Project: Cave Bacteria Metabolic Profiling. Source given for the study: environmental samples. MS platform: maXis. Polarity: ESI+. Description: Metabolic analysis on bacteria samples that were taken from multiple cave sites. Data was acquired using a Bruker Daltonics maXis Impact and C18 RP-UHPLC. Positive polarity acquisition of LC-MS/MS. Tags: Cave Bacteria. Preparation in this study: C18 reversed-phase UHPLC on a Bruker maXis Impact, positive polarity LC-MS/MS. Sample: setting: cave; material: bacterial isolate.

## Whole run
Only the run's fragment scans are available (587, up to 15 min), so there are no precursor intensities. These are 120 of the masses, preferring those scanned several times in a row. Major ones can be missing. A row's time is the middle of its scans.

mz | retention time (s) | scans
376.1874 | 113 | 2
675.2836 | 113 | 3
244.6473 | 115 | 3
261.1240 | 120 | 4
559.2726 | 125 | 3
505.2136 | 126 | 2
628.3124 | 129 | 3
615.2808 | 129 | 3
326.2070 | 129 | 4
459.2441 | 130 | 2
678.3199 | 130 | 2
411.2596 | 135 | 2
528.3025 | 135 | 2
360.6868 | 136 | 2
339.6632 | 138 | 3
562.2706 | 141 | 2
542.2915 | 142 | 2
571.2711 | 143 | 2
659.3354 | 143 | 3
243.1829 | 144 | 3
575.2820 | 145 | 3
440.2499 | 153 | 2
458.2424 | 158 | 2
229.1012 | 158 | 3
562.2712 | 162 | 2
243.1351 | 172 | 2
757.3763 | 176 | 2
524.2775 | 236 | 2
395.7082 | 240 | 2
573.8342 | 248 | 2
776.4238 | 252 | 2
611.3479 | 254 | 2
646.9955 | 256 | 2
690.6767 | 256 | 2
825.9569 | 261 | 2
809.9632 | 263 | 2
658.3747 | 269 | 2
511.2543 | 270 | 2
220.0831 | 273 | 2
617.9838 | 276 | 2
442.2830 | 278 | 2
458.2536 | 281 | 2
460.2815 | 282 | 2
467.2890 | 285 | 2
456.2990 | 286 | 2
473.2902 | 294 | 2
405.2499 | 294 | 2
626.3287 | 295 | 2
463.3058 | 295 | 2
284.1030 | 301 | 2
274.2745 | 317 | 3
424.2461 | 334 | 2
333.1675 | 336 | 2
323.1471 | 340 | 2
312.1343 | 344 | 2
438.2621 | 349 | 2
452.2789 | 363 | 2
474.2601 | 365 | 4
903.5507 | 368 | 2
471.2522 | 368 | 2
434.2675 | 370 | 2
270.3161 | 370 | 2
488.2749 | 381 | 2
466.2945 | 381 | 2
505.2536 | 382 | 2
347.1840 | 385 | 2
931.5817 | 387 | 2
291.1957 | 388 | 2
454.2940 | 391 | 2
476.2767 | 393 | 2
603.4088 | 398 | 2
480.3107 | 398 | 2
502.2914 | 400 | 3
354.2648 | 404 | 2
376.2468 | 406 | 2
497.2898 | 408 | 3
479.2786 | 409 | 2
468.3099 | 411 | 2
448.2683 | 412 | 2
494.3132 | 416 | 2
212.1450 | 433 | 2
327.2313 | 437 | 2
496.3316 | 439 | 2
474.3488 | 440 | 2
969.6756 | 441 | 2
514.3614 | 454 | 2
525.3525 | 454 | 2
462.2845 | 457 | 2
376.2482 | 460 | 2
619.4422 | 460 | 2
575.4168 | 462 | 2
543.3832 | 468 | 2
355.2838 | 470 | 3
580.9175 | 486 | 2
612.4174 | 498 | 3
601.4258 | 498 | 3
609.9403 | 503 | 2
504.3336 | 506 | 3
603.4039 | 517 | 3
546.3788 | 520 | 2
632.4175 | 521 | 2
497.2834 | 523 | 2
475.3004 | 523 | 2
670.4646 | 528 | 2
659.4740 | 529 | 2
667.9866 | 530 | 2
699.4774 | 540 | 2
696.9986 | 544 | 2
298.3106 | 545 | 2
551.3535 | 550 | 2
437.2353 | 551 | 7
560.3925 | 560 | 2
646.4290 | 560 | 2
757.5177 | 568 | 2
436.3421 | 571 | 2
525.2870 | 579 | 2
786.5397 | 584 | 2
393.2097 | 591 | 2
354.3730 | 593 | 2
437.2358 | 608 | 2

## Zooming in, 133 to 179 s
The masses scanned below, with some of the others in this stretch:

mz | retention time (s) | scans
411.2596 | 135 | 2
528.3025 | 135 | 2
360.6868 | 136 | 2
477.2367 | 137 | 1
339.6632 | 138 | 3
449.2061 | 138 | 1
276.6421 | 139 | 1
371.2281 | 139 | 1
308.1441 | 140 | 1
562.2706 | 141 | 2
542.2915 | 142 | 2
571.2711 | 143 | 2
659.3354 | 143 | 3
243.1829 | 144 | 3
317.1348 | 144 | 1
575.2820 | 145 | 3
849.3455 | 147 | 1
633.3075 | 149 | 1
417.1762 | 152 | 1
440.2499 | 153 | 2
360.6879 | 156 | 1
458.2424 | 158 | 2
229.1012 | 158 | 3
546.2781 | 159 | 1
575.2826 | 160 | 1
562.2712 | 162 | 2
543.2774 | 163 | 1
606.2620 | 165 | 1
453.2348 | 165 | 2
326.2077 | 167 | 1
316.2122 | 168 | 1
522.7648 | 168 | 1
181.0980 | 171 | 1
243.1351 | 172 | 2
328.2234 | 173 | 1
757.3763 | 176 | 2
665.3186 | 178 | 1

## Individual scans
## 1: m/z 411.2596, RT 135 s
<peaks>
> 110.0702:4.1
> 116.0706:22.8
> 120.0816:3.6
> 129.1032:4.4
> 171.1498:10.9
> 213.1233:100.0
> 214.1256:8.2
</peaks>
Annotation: Likely CC(C)C(N)C(=O)NC(C(=O)N1CCCC1C(=O)N1CCCC1C(=O)O)C(C)C or a close isomer (C20H34N4O5, [M+H]+). Estimated probability 0.75. Class: Polypeptides.
Annotated peaks:
- m/z 110.0702 C5H8N3+
- m/z 116.0706 C5H10NO2+
- m/z 129.1032 C6H13N2O+
- m/z 171.1498 C9H19N2O+
- m/z 213.1233 C10H17N2O3+ (C10H18N2O2 lost)

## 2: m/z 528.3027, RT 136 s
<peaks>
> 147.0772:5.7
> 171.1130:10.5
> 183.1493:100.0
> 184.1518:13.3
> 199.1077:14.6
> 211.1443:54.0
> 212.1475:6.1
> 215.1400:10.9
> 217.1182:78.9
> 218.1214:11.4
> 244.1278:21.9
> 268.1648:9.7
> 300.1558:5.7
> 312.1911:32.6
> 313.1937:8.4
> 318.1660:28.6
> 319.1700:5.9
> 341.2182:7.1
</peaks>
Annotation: Likely formula C24H41N5O8 ([M+H]+, ion C24H42N5O8+). Estimated probability 0.97. Class: Polypeptides.
Annotated peaks:
- m/z 147.0772 C5H11N2O3+
- m/z 171.1130 C8H15N2O2+
- m/z 183.1493 C10H19N2O+
- m/z 199.1077 C9H15N2O3+
- m/z 211.1443 C11H19N2O2+
- m/z 215.1400 C10H19N2O3+
- m/z 217.1182 C9H17N2O4+
- m/z 300.1558 C13H22N3O5+
Ranked candidates for C24H41N5O8 [M+H]+:
- CC(C)CC(NC(=O)C1CCCN1)C(=O)NC(C(=O)N1CCCC1C(=O)NC(C(=O)O)C(C)O)C(C)O (in silico): 0.13
- CCC(C)C(NC(=O)C1CCCN1)C(=O)NC(C(=O)N1CCCC1C(=O)NC(C(=O)O)C(C)O)C(C)O (in silico): 0.05
- not listed: 0.82

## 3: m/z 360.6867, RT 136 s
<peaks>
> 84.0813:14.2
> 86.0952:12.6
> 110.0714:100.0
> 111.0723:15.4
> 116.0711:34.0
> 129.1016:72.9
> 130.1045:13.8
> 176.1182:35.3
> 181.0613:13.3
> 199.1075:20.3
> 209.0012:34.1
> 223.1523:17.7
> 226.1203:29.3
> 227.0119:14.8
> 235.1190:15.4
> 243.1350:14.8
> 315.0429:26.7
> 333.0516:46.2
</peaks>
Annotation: Fragments with one fitting formula: 116.0711 C5H10NO2+, 86.0952 C5H12N+, 84.0813 C5H10N+.

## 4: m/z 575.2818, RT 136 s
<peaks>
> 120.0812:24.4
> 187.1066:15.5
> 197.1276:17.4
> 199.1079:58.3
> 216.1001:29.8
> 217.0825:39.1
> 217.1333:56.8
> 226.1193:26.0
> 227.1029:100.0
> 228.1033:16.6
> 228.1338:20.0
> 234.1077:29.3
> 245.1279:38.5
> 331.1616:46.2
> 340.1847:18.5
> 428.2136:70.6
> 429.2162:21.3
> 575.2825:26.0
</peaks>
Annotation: Likely NC(=O)CCC(NC(=O)C1CCCN1C(=O)C1CCCN1C(=O)C(N)Cc1ccccc1)C(=O)NC(CO)C(=O)O or a close isomer (C27H38N6O8, [M+H]+). Estimated probability 0.71. Class: Polypeptides.
Annotated peaks:
- m/z 120.0812 C8H10N+
- m/z 197.1276 C10H17N2O2+
- m/z 199.1079 C9H15N2O3+
- m/z 217.1333 C13H17N2O+
- m/z 226.1193 C10H16N3O3+
- m/z 228.1338 C10H18N3O3+
- m/z 234.1077 C8H16N3O5+
- m/z 245.1279 C14H17N2O2+
- m/z 575.2825 precursor

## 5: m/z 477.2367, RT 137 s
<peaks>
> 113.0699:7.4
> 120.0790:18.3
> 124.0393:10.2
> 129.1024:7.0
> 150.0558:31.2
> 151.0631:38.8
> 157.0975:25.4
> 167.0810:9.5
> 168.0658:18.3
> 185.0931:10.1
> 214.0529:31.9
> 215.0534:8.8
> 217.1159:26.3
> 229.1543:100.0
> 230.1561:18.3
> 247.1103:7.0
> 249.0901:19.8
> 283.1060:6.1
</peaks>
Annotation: Likely formula C20H36N4O7S ([M+H]+, ion C20H37N4O7S+). Estimated probability 0.84.
Annotated peaks:
- m/z 113.0699 C5H9N2O+
- m/z 124.0393 C6H6NO2+
- m/z 129.1024 C6H13N2O+
- m/z 150.0558 C8H8NO2+
- m/z 157.0975 C7H13N2O2+
- m/z 167.0810 C8H11N2O2+
- m/z 168.0658 C8H10NO3+
- m/z 185.0931 C8H13N2O3+
- m/z 214.0529 C9H12NO3S+
- m/z 217.1159 C9H17N2O4+
- m/z 229.1543 C11H21N2O3+

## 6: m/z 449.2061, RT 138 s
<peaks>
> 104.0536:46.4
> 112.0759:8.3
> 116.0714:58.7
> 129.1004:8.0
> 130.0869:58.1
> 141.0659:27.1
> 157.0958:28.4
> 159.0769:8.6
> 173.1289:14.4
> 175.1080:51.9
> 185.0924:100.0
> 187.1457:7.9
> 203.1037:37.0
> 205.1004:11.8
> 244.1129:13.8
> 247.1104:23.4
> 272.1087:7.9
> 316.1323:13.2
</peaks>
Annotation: Tentatively CSCCC(NC(=O)C(NC(=O)C(N)C(C)O)C(C)O)C(=O)N1CCCC1C(=O)O or a related isomer (C18H32N4O7S, [M+H]+). Estimated probability 0.58. Class: Carboxylic acids and derivatives.
Annotated peaks:
- m/z 104.0536 C4H10NS+
- m/z 112.0759 C6H10NO+
- m/z 116.0714 C5H10NO2+
- m/z 130.0869 C6H12NO2+
- m/z 141.0659 C6H9N2O2+
- m/z 157.0958 C7H13N2O2+
- m/z 159.0769 C6H11N2O3+
- m/z 173.1289 C8H17N2O2+
- m/z 175.1080 C7H15N2O3+
- m/z 185.0924 C8H13N2O3+
- m/z 187.1457 C9H19N2O2+
- m/z 203.1037 C8H15N2O4+
- m/z 247.1104 C10H19N2O3S+

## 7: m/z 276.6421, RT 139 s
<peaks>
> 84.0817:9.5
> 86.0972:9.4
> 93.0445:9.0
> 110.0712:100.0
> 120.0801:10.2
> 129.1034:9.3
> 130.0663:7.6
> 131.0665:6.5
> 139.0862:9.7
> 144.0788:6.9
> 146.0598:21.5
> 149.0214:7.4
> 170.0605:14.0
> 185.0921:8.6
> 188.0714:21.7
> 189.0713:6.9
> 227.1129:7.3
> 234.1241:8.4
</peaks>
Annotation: Unknown.

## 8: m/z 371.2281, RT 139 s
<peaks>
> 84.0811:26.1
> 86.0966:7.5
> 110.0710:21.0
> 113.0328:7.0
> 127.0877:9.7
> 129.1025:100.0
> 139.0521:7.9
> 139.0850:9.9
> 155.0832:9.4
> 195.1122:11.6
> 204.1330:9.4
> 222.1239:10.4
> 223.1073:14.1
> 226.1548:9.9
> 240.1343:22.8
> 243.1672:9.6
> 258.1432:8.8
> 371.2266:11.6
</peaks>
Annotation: Best ion formula, uncertain: C17H31N4O5+. The call may need more than this one scan. Estimated probability 0.58.
Annotated peaks:
- m/z 84.0811 C5H10N+
- m/z 86.0966 C5H12N+
- m/z 110.0710 C5H8N3+
- m/z 113.0328 C4H5N2O2+
- m/z 127.0877 C6H11N2O+
- m/z 129.1025 C6H13N2O+
- m/z 139.0521 C6H7N2O2+
- m/z 139.0850 C7H11N2O+
- m/z 155.0832 C7H11N2O2+
- m/z 195.1122 C10H15N2O2+ (C7H16N2O3 lost)
- m/z 204.1330 C8H18N3O3+ (C9H13NO2 lost)
- m/z 222.1239 C11H16N3O2+ (C6H15NO3 lost)
- m/z 223.1073 C11H15N2O3+ (C6H16N2O2 lost)
- m/z 226.1548 C11H20N3O2+ (C6H11NO3 lost)
- m/z 240.1343 C11H18N3O3+ (C6H13NO2 lost)
- m/z 258.1432 C11H20N3O4+ (C6H11NO lost)
- m/z 371.2266 precursor

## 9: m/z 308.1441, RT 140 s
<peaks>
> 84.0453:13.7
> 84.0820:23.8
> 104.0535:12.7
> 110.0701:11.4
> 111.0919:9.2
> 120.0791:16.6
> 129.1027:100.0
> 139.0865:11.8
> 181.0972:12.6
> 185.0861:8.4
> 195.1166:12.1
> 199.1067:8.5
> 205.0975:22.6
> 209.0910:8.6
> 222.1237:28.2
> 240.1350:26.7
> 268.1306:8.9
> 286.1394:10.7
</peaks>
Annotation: Ranked ion formulas (unconfirmed): C11H22N3O7+ 0.11. Fragments with one fitting formula: 84.0820 C5H10N+, 84.0453 C4H6NO+. Commonly read as 84.0820 (lysine or pipecolate immonium), though other structures fit.

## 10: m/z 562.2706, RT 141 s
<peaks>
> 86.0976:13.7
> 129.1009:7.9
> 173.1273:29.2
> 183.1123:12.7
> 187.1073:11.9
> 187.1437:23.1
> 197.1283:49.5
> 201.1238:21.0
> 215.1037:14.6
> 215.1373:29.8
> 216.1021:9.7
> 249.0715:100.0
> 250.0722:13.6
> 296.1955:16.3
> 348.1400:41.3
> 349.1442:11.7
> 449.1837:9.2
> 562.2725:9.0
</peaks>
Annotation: Likely formula C23H39N5O11 ([M+H]+, ion C23H40N5O11+). Estimated probability 0.96.
Annotated peaks:
- m/z 86.0976 C5H12N+
- m/z 183.1123 C9H15N2O2+
- m/z 187.1073 C8H15N2O3+
- m/z 187.1437 C9H19N2O2+
- m/z 197.1283 C10H17N2O2+
- m/z 201.1238 C9H17N2O3+
- m/z 215.1037 C9H15N2O4+
- m/z 216.1021 C13H14NO2+
- m/z 449.1837 C17H29N4O10+ (C6H11NO lost)
- m/z 562.2725 precursor

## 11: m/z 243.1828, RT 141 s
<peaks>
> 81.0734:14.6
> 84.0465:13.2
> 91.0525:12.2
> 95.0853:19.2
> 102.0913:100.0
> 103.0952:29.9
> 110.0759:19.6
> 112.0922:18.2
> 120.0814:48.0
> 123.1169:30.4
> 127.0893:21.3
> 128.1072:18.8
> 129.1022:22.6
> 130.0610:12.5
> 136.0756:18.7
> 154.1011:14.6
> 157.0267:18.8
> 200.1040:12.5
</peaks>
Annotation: Unassigned.

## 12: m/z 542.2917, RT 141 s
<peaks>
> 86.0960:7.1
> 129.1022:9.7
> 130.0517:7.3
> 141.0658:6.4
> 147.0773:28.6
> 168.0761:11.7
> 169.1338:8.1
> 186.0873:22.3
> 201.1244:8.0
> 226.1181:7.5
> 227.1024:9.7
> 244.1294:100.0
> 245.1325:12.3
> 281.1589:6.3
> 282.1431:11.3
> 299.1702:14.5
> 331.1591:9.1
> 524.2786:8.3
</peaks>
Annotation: Likely formula C23H39N7O8 ([M+H]+, ion C23H40N7O8+). Estimated probability 0.95. Class: Polypeptides.
Annotated peaks:
- m/z 86.0960 C5H12N+
- m/z 129.1022 C6H13N2O+
- m/z 130.0517 C5H8NO3+
- m/z 141.0658 C6H9N2O2+
- m/z 147.0773 C5H11N2O3+
- m/z 168.0761 C7H10N3O2+
- m/z 169.1338 C9H17N2O+
- m/z 186.0873 C7H12N3O3+
- m/z 201.1244 C9H17N2O3+
- m/z 226.1181 C10H16N3O3+
- m/z 524.2786 C23H38N7O7+ (H2O lost)

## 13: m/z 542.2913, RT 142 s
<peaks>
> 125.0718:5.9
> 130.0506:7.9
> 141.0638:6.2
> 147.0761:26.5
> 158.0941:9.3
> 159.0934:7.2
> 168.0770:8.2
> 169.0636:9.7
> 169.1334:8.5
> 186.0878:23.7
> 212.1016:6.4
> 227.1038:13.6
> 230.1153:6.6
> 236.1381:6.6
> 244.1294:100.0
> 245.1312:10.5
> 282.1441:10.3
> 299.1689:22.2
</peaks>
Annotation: Likely formula C23H39N7O8 ([M+H]+, ion C23H40N7O8+). Estimated probability 0.96. Class: Polypeptides.
Annotated peaks:
- m/z 125.0718 C6H9N2O+
- m/z 130.0506 C5H8NO3+
- m/z 147.0761 C5H11N2O3+
- m/z 159.0934 C10H11N2+
- m/z 168.0770 C7H10N3O2+
- m/z 169.1334 C9H17N2O+
- m/z 186.0878 C7H12N3O3+

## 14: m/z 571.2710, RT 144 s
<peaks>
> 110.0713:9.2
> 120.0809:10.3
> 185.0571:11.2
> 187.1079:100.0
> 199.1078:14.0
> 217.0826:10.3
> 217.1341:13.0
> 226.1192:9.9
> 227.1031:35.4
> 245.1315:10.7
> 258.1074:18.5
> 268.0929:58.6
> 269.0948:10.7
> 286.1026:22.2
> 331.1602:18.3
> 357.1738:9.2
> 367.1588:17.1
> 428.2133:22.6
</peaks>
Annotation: Likely formula C24H38N6O10 ([M+H]+, ion C24H39N6O10+). A better scan would help confirm this. Estimated probability 0.75.
Annotated peaks:
- m/z 110.0713 C5H8N3+
- m/z 120.0809 C8H10N+
- m/z 187.1079 C8H15N2O3+
- m/z 199.1078 C9H15N2O3+
- m/z 217.1341 C13H17N2O+
- m/z 226.1192 C10H16N3O3+
- m/z 268.0929 C11H14N3O5+

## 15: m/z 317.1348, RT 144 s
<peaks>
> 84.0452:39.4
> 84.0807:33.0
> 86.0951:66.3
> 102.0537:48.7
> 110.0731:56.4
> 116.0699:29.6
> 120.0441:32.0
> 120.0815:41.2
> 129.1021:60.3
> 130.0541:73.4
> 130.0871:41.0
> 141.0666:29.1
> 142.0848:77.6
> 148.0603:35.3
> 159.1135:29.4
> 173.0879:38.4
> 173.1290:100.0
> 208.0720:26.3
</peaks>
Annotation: Ranked ion formulas (unconfirmed): C13H21N2O7+ 0.29. Fragments with one fitting formula: 116.0699 C5H10NO2+, 102.0537 C4H8NO2+, 86.0951 C5H12N+, 84.0807 C5H10N+, 84.0452 C4H6NO+. Commonly read as 86.0951 (leucine or isoleucine immonium), 84.0807 (lysine or pipecolate immonium), 84.0452 (glutamate or glutamine fragment), though other structures fit.

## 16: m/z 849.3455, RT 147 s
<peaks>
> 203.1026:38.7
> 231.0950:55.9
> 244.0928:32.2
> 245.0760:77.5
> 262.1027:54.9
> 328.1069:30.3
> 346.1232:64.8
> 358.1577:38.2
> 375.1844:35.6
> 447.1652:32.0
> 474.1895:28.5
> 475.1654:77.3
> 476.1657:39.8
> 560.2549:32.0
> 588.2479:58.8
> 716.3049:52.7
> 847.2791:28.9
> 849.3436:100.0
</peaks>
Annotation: Best ion formula, uncertain: C33H53N8O18+. Estimated probability 0.61.

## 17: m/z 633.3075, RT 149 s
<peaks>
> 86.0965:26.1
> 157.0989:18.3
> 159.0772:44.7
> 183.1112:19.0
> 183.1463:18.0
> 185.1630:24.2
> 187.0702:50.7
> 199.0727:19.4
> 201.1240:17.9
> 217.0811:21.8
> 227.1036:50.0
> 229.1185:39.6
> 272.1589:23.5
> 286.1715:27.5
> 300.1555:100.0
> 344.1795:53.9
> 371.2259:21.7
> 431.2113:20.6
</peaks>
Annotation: Fragments with one fitting formula: 86.0965 C5H12N+. Commonly read as 86.0965 (leucine or isoleucine immonium), though other structures fit.

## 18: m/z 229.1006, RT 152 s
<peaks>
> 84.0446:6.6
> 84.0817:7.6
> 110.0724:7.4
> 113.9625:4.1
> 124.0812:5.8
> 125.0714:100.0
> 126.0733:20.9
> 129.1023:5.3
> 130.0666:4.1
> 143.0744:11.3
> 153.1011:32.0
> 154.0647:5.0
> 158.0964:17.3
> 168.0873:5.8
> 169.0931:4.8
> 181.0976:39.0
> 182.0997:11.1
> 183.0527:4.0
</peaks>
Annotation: Likely formula C10H16N2O2S ([M+H]+, ion C10H17N2O2S+). Estimated probability 0.94.
Annotated peaks:
- m/z 84.0446 C4H6NO+ (C6H11NOS lost)
- m/z 84.0817 C5H10N+ (C5H7NO2S lost)
- m/z 125.0714 C6H9N2O+ (C4H8OS lost)
- m/z 129.1023 C6H13N2O+ (C4H4OS lost)
- m/z 130.0666 C9H8N+
- m/z 153.1011 C8H13N2O+ (C2H4OS lost)
- m/z 181.0976 C9H13N2O2+ (CH4S lost)
Ranked candidates for C10H16N2O2S [M+H]+:
- cyclo(methionylpropyl), CSCCC1NC(=O)C2CCCN2C1=O: 0.41
- not listed: 0.59

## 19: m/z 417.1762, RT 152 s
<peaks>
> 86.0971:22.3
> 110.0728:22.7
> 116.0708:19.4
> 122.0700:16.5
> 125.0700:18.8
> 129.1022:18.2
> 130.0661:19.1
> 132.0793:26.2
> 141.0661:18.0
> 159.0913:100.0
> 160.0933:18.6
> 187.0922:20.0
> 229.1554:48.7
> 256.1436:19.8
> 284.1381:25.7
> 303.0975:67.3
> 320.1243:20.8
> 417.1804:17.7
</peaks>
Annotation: Tentatively O=C(O)CC(NC(=O)C(Cc1c[nH]c2ccccc12)NC(=O)C1CCCN1)C(=O)O or a related isomer (C20H24N4O6, [M+H]+). A better scan would help confirm this. Estimated probability 0.67.
Annotated peaks:
- m/z 86.0971 C5H12N+
- m/z 116.0708 C5H10NO2+
- m/z 122.0700 C6H8N3+
- m/z 125.0700 C6H9N2O+
- m/z 129.1022 C6H13N2O+
- m/z 130.0661 C9H8N+
- m/z 132.0793 C9H10N+
- m/z 141.0661 C6H9N2O2+
- m/z 159.0913 C10H11N2+
- m/z 256.1436 C15H18N3O+ (C5H7NO5 lost)
- m/z 284.1381 C16H18N3O2+ (C4H7NO4 lost)
- m/z 303.0975 C15H15N2O5+ (C5H10N2O lost)
- m/z 320.1243 C15H18N3O5+ (C5H7NO lost)
- m/z 417.1804 precursor

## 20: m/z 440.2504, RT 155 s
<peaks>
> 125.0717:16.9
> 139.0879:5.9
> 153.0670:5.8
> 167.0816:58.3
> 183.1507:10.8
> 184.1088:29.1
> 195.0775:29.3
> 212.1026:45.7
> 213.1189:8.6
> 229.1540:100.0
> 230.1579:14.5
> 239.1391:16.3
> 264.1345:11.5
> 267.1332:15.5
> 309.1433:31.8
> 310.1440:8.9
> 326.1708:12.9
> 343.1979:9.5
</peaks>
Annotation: Likely formula C20H33N5O6 ([M+H]+, ion C20H34N5O6+). Estimated probability 0.97.
Annotated peaks:
- m/z 125.0717 C6H9N2O+
- m/z 139.0879 C7H11N2O+
- m/z 153.0670 C7H9N2O2+
- m/z 167.0816 C8H11N2O2+
- m/z 183.1507 C10H19N2O+
- m/z 184.1088 C8H14N3O2+
- m/z 195.0775 C9H11N2O3+
- m/z 212.1026 C9H14N3O3+
- m/z 213.1189 C5H17N4O5+
- m/z 229.1540 C11H21N2O3+
- m/z 239.1391 C12H19N2O3+
- m/z 264.1345 C13H18N3O3+ (C7H16N2O3 lost)
- m/z 309.1433 C15H21N2O5+ (C5H13N3O lost)
- m/z 326.1708 C15H24N3O5+ (C5H10N2O lost)
- m/z 343.1979 C15H27N4O5+ (C5H7NO lost)

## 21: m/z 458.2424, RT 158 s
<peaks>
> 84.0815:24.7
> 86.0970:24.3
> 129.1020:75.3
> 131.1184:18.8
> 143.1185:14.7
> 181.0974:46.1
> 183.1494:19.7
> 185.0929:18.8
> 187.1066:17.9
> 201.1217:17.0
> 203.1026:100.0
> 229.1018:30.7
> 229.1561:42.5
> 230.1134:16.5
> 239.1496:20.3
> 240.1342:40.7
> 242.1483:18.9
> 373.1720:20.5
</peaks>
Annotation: Fragments with one fitting formula: 86.0970 C5H12N+, 84.0815 C5H10N+. Commonly read as 86.0970 (leucine or isoleucine immonium), 84.0815 (lysine or pipecolate immonium), though other structures fit.

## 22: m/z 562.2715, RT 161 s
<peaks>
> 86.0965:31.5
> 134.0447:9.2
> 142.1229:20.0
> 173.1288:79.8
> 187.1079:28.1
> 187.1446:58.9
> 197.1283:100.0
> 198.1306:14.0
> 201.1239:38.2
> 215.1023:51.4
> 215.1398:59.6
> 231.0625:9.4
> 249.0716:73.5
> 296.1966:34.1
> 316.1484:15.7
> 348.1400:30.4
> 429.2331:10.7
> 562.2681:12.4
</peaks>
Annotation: Likely formula C23H39N5O11 ([M+H]+, ion C23H40N5O11+). Estimated probability 0.96.
Annotated peaks:
- m/z 86.0965 C5H12N+
- m/z 142.1229 C8H16NO+
- m/z 173.1288 C8H17N2O2+
- m/z 187.1079 C8H15N2O3+
- m/z 187.1446 C9H19N2O2+
- m/z 197.1283 C10H17N2O2+
- m/z 201.1239 C9H17N2O3+
- m/z 215.1023 C9H15N2O4+
- m/z 215.1398 C10H19N2O3+
- m/z 231.0625 C8H11N2O6+
- m/z 562.2681 precursor

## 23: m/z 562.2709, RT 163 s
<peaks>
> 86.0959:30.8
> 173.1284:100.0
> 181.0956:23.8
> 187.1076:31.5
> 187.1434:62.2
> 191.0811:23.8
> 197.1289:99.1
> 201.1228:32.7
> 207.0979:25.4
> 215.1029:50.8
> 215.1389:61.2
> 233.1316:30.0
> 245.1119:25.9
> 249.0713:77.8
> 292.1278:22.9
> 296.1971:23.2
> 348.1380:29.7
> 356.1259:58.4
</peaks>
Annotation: Likely formula C23H39N5O11 ([M+H]+, ion C23H40N5O11+). A better scan would help confirm this. Estimated probability 0.93.
Annotated peaks:
- m/z 86.0959 C5H12N+
- m/z 173.1284 C8H17N2O2+
- m/z 187.1076 C8H15N2O3+
- m/z 187.1434 C9H19N2O2+
- m/z 191.0811 C10H11N2O2+
- m/z 197.1289 C10H17N2O2+
- m/z 201.1228 C9H17N2O3+
- m/z 207.0979 C7H15N2O5+
- m/z 215.1029 C9H15N2O4+
- m/z 215.1389 C10H19N2O3+
- m/z 233.1316 C18H17+
- m/z 296.1971 C15H26N3O3+

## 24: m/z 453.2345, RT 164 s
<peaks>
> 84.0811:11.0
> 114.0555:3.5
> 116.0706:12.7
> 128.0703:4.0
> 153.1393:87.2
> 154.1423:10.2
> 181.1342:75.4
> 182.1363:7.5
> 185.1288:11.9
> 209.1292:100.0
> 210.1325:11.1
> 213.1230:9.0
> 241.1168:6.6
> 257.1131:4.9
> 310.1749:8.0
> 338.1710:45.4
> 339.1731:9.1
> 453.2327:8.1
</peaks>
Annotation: Likely formula C21H32N4O7 ([M+H]+, ion C21H33N4O7+). Estimated probability 0.91. Class: Polypeptides.
Annotated peaks:
- m/z 84.0811 C5H10N+
- m/z 116.0706 C5H10NO2+
- m/z 128.0703 C6H10NO2+
- m/z 153.1393 C9H17N2+
- m/z 181.1342 C10H17N2O+
- m/z 185.1288 C9H17N2O2+
- m/z 209.1292 C11H17N2O2+
- m/z 213.1230 C10H17N2O3+
- m/z 257.1131 C11H17N2O5+ (C10H16N2O2 lost)
- m/z 310.1749 C15H24N3O4+ (C6H9NO3 lost)
- m/z 338.1710 C16H24N3O5+ (C5H9NO2 lost)
- m/z 453.2327 precursor

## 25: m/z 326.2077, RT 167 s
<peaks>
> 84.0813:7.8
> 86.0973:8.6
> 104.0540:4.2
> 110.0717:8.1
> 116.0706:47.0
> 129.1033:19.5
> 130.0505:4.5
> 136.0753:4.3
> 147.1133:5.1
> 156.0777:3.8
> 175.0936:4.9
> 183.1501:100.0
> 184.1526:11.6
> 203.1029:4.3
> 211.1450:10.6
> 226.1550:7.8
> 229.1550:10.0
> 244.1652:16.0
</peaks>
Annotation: Likely formula C16H27N3O4 ([M+H]+, ion C16H28N3O4+). Estimated probability 0.79.
Annotated peaks:
- m/z 84.0813 C5H10N+
- m/z 86.0973 C5H12N+
- m/z 110.0717 C5H8N3+
- m/z 116.0706 C5H10NO2+
- m/z 129.1033 C6H13N2O+ (C10H15NO3 lost)
- m/z 130.0505 C5H8NO3+ (C11H20N2O lost)
- m/z 136.0753 C8H10NO+ (C8H18N2O3 lost)
- m/z 147.1133 C6H15N2O2+ (C10H13NO2 lost)
- m/z 183.1501 C10H19N2O+ (C6H9NO3 lost)
- m/z 203.1029 C8H15N2O4+ (C8H13N lost)
- m/z 211.1450 C11H19N2O2+ (C5H9NO2 lost)
- m/z 226.1550 C11H20N3O2+ (C5H8O2 lost)
- m/z 229.1550 C11H21N2O3+ (C5H7NO lost)
- m/z 244.1652 C11H22N3O3+ (C5H6O lost)

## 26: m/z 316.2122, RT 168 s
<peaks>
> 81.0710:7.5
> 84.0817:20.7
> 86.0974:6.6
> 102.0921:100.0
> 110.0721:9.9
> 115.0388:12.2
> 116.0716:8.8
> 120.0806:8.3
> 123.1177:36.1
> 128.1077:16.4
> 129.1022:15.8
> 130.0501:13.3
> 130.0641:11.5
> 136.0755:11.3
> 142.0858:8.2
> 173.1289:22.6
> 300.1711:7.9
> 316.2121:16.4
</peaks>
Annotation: Likely formula C16H29NO5 ([M+H]+, ion C16H30NO5+). A better scan would help confirm this. Estimated probability 0.78.
Annotated peaks:
- m/z 81.0710 C6H9+
- m/z 84.0817 C5H10N+
- m/z 86.0974 C5H12N+
- m/z 102.0921 C5H12NO+
- m/z 115.0388 C5H7O3+
- m/z 116.0716 C5H10NO2+
- m/z 120.0806 C8H10N+
- m/z 123.1177 C9H15+ (C7H15NO5 lost)
- m/z 128.1077 C7H14NO+ (C9H16O4 lost)
- m/z 130.0501 C5H8NO3+ (C11H22O2 lost)
- m/z 130.0641 C9H8N+
- m/z 136.0755 C8H10NO+
- m/z 142.0858 C7H12NO2+ (C9H18O3 lost)
- m/z 316.2121 precursor
Ranked candidates for C16H29NO5 [M+H]+:
- COC(=O)CCC(=O)OCCN1C(C)(C)CC(O)CC1(C)C: 0.09
- CC1(C)CC(OC(=O)CCCC(=O)O)CC(C)(C)N1CCO (in silico): 0.03
- not listed: 0.88

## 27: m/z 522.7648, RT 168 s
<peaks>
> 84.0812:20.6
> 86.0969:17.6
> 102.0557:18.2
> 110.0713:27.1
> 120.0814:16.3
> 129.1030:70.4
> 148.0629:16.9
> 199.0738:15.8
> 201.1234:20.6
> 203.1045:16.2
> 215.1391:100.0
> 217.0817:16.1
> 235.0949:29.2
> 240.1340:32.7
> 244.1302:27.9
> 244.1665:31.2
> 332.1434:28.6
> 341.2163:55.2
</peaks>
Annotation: Fragments with one fitting formula: 102.0557 C4H8NO2+, 86.0969 C5H12N+, 84.0812 C5H10N+. Commonly read as 86.0969 (leucine or isoleucine immonium), 84.0812 (lysine or pipecolate immonium), though other structures fit.

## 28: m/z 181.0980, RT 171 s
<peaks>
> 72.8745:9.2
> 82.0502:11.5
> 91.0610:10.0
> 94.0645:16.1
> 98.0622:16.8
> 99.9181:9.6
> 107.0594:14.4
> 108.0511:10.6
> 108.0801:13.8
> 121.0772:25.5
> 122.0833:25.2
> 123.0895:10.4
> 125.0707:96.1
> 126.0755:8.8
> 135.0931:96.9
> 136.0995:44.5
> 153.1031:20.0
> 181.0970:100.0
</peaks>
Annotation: Composition C9H13N2O2+; not identified further. Estimated probability 0.95.
Annotated peaks:
- m/z 94.0645 C6H8N+ (C3H5NO2 lost)
- m/z 107.0594 C6H7N2+ (C3H6O2 lost)
- m/z 108.0801 C7H10N+ (C2H3NO2 lost)
- m/z 121.0772 C7H9N2+ (C2H4O2 lost)
- m/z 125.0707 C6H9N2O+ (C3H4O lost)
- m/z 135.0931 C8H11N2+ (CH2O2 lost)
- m/z 153.1031 C8H13N2O+ (CO lost)
- m/z 181.0970 precursor

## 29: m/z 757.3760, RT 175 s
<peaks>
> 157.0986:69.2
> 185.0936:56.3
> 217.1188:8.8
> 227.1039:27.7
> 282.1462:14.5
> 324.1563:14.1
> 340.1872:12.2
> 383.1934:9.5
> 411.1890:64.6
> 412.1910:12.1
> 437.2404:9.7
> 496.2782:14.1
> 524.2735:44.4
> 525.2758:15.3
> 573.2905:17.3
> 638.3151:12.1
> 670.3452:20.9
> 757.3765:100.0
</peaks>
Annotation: Likely formula C32H52N8O13 ([M+H]+, ion C32H53N8O13+). Estimated probability 0.83.
Annotated peaks:
- m/z 157.0986 C7H13N2O2+
- m/z 185.0936 C8H13N2O3+
- m/z 638.3151 C28H44N7O10+ (C4H9NO3 lost)
- m/z 670.3452 C29H48N7O11+ (C3H5NO2 lost)
- m/z 757.3765 precursor

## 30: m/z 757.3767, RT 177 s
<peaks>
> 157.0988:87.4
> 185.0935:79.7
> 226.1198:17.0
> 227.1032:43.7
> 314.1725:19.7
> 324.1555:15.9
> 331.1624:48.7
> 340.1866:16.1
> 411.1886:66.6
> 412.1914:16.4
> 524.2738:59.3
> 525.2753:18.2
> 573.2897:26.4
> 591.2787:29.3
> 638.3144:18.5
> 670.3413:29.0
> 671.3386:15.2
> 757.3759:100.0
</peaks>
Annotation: Likely formula C32H52N8O13 ([M+H]+, ion C32H53N8O13+). Estimated probability 0.94.
Annotated peaks:
- m/z 157.0988 C7H13N2O2+
- m/z 185.0935 C8H13N2O3+
- m/z 226.1198 C10H16N3O3+
- m/z 638.3144 C28H44N7O10+ (C4H9NO3 lost)
- m/z 670.3413 C29H48N7O11+ (C3H5NO2 lost)
- m/z 671.3386 C28H47N8O11+ (C4H6O2 lost)
- m/z 757.3759 precursor

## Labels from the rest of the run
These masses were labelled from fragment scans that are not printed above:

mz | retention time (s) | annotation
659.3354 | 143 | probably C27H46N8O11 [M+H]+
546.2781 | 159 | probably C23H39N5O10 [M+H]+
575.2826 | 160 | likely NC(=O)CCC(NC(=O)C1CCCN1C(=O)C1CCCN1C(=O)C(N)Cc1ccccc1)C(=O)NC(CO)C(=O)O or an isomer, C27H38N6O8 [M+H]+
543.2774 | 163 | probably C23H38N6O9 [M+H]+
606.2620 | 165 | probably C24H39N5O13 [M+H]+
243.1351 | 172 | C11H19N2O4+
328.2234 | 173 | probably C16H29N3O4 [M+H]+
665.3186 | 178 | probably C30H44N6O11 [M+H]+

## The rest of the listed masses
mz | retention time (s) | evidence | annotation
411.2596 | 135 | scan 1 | likely CC(C)C(N)C(=O)NC(C(=O)N1CCCC1C(=O)N1CCCC1C(=O)O)C(C)C or an isomer, C20H34N4O5 [M+H]+
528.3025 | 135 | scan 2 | probably C24H41N5O8 [M+H]+
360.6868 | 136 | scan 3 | unknown
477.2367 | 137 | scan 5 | probably C20H36N4O7S [M+H]+
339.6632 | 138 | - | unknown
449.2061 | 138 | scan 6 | tentatively CSCCC(NC(=O)C(NC(=O)C(N)C(C)O)C(C)O)C(=O)N1CCCC1C(=O)O or an isomer, C18H32N4O7S [M+H]+
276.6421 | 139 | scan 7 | unknown
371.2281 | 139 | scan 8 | tentatively C17H31N4O5+
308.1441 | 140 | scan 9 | unknown
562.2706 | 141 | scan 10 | probably C23H39N5O11 [M+H]+
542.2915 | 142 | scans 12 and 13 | probably C23H39N7O8 [M+H]+
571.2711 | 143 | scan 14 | probably C24H38N6O10 [M+H]+
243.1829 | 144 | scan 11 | unknown
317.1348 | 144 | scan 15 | unknown
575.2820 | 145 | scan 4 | likely NC(=O)CCC(NC(=O)C1CCCN1C(=O)C1CCCN1C(=O)C(N)Cc1ccccc1)C(=O)NC(CO)C(=O)O or an isomer, C27H38N6O8 [M+H]+
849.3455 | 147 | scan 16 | tentatively C33H53N8O18+
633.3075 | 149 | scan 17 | unknown
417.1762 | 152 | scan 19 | tentatively O=C(O)CC(NC(=O)C(Cc1c[nH]c2ccccc12)NC(=O)C1CCCN1)C(=O)O or an isomer, C20H24N4O6 [M+H]+
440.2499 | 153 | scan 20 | probably C20H33N5O6 [M+H]+
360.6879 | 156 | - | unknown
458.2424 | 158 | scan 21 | unknown
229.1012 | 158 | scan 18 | probably C10H16N2O2S [M+H]+
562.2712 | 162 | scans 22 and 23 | probably C23H39N5O11 [M+H]+
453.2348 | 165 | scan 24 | probably C21H32N4O7 [M+H]+
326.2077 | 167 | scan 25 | probably C16H27N3O4 [M+H]+
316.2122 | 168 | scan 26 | probably C16H29NO5 [M+H]+
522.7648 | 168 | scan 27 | unknown
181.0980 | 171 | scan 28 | C9H13N2O2+
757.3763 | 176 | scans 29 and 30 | probably C32H52N8O13 [M+H]+